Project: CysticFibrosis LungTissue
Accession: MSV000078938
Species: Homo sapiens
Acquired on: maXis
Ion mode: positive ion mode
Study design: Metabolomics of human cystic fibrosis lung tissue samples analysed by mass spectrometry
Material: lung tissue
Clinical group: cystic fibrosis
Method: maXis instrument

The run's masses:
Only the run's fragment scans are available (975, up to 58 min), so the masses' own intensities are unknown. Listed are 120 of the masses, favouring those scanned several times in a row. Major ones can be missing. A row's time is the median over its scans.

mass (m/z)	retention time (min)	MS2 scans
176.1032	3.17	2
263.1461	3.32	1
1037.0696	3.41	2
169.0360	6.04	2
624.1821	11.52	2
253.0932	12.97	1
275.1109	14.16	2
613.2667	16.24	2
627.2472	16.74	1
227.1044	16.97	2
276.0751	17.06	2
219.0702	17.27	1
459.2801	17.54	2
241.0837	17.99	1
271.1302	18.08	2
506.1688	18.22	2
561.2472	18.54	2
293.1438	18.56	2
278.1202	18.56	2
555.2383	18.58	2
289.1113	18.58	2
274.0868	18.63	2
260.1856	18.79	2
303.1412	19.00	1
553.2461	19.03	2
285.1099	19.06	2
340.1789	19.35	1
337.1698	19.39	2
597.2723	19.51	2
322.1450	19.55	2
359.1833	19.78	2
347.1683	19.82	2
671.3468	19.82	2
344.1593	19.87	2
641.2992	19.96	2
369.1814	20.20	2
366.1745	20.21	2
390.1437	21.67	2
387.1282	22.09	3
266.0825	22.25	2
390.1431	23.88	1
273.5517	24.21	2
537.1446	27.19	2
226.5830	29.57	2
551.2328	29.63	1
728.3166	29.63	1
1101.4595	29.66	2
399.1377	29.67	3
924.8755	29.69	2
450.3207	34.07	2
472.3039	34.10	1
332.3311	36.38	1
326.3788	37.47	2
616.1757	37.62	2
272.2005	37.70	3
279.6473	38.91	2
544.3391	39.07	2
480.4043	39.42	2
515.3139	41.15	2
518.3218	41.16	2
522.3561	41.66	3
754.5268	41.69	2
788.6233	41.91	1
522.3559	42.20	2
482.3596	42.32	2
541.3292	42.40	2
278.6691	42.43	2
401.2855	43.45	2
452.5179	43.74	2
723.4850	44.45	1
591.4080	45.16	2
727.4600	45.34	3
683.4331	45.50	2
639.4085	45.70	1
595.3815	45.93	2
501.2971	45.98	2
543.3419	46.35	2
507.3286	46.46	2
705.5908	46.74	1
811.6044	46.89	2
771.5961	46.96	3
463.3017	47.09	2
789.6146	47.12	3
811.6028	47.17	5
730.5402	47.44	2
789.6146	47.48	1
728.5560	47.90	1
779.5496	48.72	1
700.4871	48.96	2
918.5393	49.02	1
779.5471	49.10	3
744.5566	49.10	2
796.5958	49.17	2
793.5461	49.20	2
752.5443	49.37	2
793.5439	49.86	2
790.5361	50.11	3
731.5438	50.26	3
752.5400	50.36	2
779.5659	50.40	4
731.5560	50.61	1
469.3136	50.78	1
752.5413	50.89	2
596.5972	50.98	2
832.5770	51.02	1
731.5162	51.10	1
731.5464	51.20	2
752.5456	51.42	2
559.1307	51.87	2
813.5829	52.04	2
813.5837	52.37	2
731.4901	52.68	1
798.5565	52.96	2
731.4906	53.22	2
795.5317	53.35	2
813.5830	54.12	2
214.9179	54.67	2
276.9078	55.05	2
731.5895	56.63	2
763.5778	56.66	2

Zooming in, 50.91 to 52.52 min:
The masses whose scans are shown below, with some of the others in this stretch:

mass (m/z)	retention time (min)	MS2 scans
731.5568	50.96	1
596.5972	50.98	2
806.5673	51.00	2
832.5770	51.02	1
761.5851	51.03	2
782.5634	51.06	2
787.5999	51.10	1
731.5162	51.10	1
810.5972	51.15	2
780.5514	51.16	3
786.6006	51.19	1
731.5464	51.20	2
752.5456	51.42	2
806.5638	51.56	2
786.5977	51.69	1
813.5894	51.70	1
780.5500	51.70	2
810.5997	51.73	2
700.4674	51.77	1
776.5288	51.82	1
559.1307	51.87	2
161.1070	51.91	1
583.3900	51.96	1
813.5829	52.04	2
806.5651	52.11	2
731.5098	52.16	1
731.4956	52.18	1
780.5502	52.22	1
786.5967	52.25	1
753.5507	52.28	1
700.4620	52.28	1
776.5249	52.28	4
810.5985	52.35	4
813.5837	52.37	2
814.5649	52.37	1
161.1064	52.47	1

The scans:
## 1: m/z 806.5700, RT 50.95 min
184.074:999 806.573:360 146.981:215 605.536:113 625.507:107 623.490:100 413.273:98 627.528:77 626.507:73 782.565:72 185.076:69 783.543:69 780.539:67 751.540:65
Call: Likely formula C46H80NO8P ([M+H]+, ion C46H81NO8P+).

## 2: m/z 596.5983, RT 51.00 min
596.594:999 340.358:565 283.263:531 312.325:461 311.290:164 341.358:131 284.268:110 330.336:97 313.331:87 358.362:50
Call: The ion is C38H78NO3+.

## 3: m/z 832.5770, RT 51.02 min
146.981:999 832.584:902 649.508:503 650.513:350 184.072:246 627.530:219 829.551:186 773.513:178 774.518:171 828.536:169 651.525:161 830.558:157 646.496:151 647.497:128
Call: Ion formula probably C48H83NO8P+.

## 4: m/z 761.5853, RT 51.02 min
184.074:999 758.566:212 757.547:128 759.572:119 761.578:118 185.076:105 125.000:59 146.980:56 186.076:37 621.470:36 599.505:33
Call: Tentatively the lipid PC 34:1 (C42H82NO8P, [M+H]+). The selected precursor is its M+1 isotope peak.

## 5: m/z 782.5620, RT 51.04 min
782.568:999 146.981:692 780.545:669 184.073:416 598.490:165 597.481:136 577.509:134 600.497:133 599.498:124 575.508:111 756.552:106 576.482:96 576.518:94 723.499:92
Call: Ion formula probably C44H81NO8P+. A better scan would help confirm this.

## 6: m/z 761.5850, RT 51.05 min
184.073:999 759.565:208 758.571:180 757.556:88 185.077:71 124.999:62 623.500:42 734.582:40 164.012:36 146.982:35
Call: Ion formula probably C42H83NO8P+. The selected precursor is its M+1 isotope peak.

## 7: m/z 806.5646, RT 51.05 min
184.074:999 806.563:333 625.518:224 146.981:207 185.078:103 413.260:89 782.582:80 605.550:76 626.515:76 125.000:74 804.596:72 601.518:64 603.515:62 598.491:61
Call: Peaks explained: 598.491 C35H69NO4P+, 125.000 C2H6O4P+. Likely formula C46H80NO8P ([M+H]+, ion C46H81NO8P+).

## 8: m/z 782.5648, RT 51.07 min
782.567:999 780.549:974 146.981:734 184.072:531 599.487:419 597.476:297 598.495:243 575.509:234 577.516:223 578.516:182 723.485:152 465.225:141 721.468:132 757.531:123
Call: Ion formula probably C44H81NO8P+.

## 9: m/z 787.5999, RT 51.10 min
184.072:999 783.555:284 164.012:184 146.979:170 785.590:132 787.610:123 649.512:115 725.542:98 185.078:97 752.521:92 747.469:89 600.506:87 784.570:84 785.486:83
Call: Ion formula probably C43H84N2O8P+.

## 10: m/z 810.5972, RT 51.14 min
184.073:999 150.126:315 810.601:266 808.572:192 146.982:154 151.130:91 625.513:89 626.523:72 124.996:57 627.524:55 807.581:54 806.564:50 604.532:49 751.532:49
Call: Assigned ions: 751.532 C43H76O8P+, 626.523 C37H73NO4P+, 604.532 C38H70NO4+, 150.126 C10H16N+. Likely formula C46H84NO8P ([M+H]+, ion C46H85NO8P+). Likely class: Glycerophospholipids.

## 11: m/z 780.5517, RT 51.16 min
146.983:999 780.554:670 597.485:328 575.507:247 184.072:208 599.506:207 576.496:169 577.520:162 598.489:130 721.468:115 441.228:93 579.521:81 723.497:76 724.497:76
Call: Fragment formulas: 575.507 C37H67O4+, 146.983 C4H4O4P+. Probably PC 36:5, C44H78NO8P, as [M+H]+.

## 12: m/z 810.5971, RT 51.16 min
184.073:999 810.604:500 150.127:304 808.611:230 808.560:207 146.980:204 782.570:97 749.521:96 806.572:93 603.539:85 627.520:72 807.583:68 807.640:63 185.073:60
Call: Peaks explained: 782.570 C44H81NO8P+, 603.539 C39H71O4+, 150.127 C10H16N+. Probably PC 38:4, C46H84NO8P, as [M+H]+.

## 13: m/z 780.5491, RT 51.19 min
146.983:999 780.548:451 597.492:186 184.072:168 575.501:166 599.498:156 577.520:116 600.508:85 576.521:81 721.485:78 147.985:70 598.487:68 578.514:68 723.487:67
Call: Peaks explained: 723.487 C39H73NaO8P+, 721.485 C39H71NaO8P+. Probably PC 34:2, C42H80NO8P, as [M+Na]+.

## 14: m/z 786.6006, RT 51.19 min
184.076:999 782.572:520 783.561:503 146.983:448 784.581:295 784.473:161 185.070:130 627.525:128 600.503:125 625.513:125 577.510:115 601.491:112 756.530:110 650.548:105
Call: Ion formula probably C44H85NO8P+.

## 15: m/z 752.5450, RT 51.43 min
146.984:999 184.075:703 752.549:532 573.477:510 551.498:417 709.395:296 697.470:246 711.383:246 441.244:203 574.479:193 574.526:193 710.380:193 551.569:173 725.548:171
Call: Ion formula probably C39H79NO10P+.

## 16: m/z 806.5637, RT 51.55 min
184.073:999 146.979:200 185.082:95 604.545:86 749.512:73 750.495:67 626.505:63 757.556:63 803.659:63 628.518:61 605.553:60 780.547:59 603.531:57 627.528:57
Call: Probably PC 38:6, C46H80NO8P, as [M+H]+.

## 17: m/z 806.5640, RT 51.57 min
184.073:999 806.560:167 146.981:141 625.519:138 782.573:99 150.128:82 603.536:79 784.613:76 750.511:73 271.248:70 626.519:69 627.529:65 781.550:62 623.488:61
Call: Assigned ions: 750.511 C42H73NO8P+, 603.536 C39H71O4+, 150.128 C10H16N+. Likely formula C46H80NO8P ([M+H]+, ion C46H81NO8P+).

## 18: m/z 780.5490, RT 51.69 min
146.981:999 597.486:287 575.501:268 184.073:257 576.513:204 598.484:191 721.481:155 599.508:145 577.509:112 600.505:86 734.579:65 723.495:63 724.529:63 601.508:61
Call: Assigned ions: 723.495 C39H73NaO8P+, 721.481 C39H71NaO8P+, 146.981 C2H5NaO4P+. Tentatively the lipid PC 34:2 (C42H80NO8P, [M+Na]+).

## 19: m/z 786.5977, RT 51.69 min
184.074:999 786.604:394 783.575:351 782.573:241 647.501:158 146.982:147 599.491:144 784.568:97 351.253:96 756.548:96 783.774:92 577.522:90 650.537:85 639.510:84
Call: Assigned product ions: 756.548 C42H79NO8P+, 647.501 C36H72O7P+, 639.510 C38H72O5P+, 577.522 C37H69O4+, 351.253 C21H35O4+. Ion formula probably C44H85NO8P+.

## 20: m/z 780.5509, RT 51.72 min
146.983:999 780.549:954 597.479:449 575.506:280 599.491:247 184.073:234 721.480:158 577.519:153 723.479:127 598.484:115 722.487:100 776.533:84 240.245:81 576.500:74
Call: Likely formula C42H80NO8P ([M+Na]+, ion C42H80NNaO8P+). Likely class: Glycerophospholipids.

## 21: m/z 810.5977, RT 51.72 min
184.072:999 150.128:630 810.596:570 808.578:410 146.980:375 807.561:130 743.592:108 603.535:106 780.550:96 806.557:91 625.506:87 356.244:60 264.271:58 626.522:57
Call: Likely formula C46H84NO8P ([M+H]+, ion C46H85NO8P+). Likely class: Glycerophospholipids.

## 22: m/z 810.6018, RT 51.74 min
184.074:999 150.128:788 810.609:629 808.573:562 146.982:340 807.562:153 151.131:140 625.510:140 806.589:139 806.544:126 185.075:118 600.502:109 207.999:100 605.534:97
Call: Peaks explained: 600.502 C38H66NO4+, 207.999 C5H7NO6P+, 150.128 C10H16N+. Probably PC 38:4, C46H84NO8P, as [M+H]+.

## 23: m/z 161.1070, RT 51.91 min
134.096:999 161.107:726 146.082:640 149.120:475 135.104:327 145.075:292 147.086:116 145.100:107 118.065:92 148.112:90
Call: Fragments: 145.075 C9H9N2+, 134.096 C9H12N+. Likely formula C10H12N2 ([M+H]+, ion C10H13N2+).

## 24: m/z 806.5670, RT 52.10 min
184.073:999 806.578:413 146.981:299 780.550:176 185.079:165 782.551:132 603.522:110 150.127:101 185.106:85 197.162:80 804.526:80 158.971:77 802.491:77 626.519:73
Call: Assigned ions: 780.550 C44H79NO8P+, 150.127 C10H16N+. Likely formula C46H80NO8P ([M+H]+, ion C46H81NO8P+).

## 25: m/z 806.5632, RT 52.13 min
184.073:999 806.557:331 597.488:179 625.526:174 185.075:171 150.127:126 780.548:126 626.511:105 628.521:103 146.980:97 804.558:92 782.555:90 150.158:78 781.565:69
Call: Likely formula C46H80NO8P ([M+H]+, ion C46H81NO8P+).

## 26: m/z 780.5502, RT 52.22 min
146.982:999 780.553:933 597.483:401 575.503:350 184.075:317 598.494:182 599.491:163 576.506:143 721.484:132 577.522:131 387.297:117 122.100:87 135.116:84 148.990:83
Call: Tentatively the lipid PC 34:2 (C42H80NO8P, [M+Na]+).

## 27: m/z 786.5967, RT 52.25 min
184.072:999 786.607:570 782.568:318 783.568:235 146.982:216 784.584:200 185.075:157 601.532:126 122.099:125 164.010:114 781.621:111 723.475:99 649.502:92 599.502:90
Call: Likely formula C44H85NO8P ([M]+, ion C44H85NO8P+).

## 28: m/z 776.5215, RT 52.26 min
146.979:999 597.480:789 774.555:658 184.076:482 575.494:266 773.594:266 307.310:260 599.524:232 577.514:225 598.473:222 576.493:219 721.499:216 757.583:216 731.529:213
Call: Ion formula probably C44H75NO8P+.

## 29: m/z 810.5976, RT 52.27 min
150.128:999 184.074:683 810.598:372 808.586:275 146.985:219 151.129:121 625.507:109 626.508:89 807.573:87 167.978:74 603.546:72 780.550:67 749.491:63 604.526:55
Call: Peaks explained: 780.550 C44H79NO8P+, 150.128 C10H16N+, 146.985 C4H4O4P+. Likely formula C46H84NO8P ([M+H]+, ion C46H85NO8P+). Likely class: Glycerophospholipids.

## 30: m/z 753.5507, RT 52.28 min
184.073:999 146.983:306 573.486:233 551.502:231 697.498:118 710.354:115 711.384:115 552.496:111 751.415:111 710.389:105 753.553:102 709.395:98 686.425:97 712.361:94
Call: Assigned ions: 697.498 C38H70N2O7P+, 146.983 C4H4O4P+. Tentatively the lipid SM 37:5;O3 (C42H77N2O7P, [M+H]+).

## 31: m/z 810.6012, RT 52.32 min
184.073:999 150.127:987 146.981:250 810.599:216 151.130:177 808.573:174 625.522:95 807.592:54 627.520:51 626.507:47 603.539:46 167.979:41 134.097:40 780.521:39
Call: Likely formula C46H84NO8P ([M+H]+, ion C46H85NO8P+). Likely class: Glycerophospholipids.

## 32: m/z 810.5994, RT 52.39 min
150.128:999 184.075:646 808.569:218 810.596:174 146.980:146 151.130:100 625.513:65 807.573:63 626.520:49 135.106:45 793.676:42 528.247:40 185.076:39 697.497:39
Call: Probably PC 38:4, C46H84NO8P, as [M+H]+.

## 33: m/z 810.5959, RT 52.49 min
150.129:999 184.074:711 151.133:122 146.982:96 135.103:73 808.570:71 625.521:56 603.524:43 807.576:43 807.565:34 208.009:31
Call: Probably PC 38:4, C46H84NO8P, as [M+H]+.

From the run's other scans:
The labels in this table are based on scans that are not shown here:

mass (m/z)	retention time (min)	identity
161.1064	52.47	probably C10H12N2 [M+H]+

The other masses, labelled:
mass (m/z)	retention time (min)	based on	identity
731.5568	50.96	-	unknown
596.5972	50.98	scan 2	C38H78NO3+
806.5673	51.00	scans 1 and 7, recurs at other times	probably C46H80NO8P [M+H]+ (perhaps background, or a peak's tail)
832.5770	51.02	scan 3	tentatively C48H83NO8P+
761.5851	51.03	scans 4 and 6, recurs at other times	perhaps an isotope peak of C42H83NO8P+ (perhaps background, or a peak's tail)
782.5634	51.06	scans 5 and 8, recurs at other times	tentatively C44H81NO8P+ (perhaps background, or a peak's tail)
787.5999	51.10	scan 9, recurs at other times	tentatively C43H84N2O8P+ (perhaps background, or a peak's tail)
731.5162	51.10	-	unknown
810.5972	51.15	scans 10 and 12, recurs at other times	likely PC 38:4, C46H84NO8P [M+H]+ (perhaps background, or a peak's tail)
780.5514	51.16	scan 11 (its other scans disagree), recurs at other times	likely PC 36:5, C44H78NO8P [M+H]+ (perhaps background, or a peak's tail)
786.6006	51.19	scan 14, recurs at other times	tentatively C44H85NO8P+ (perhaps background, or a peak's tail)
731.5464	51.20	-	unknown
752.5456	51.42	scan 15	tentatively C39H79NO10P+
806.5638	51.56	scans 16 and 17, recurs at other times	likely PC 38:6, C46H80NO8P [M+H]+ (perhaps background, or a peak's tail)
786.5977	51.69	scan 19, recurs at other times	tentatively C44H85NO8P+ (perhaps background, or a peak's tail)
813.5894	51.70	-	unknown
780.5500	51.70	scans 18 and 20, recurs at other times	tentatively PC 34:2, C42H80NO8P [M+Na]+ (perhaps background, or a peak's tail)
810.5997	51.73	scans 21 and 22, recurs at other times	likely PC 38:4, C46H84NO8P [M+H]+ (perhaps background, or a peak's tail)
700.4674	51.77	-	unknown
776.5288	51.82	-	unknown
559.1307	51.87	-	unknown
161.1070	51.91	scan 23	probably C10H12N2 [M+H]+
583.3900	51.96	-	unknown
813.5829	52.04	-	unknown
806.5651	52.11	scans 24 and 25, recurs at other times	probably C46H80NO8P [M+H]+ (perhaps background, or a peak's tail)
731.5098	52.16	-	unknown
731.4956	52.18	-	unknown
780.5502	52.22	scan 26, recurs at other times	tentatively PC 34:2, C42H80NO8P [M+Na]+ (perhaps background, or a peak's tail)
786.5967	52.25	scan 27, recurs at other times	probably C44H85NO8P [M]+ (perhaps background, or a peak's tail)
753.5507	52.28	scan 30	tentatively SM 37:5;O3, C42H77N2O7P [M+H]+
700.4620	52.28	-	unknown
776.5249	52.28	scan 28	tentatively C44H75NO8P+
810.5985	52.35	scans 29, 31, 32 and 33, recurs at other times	likely PC 38:4, C46H84NO8P [M+H]+ (perhaps background, or a peak's tail)
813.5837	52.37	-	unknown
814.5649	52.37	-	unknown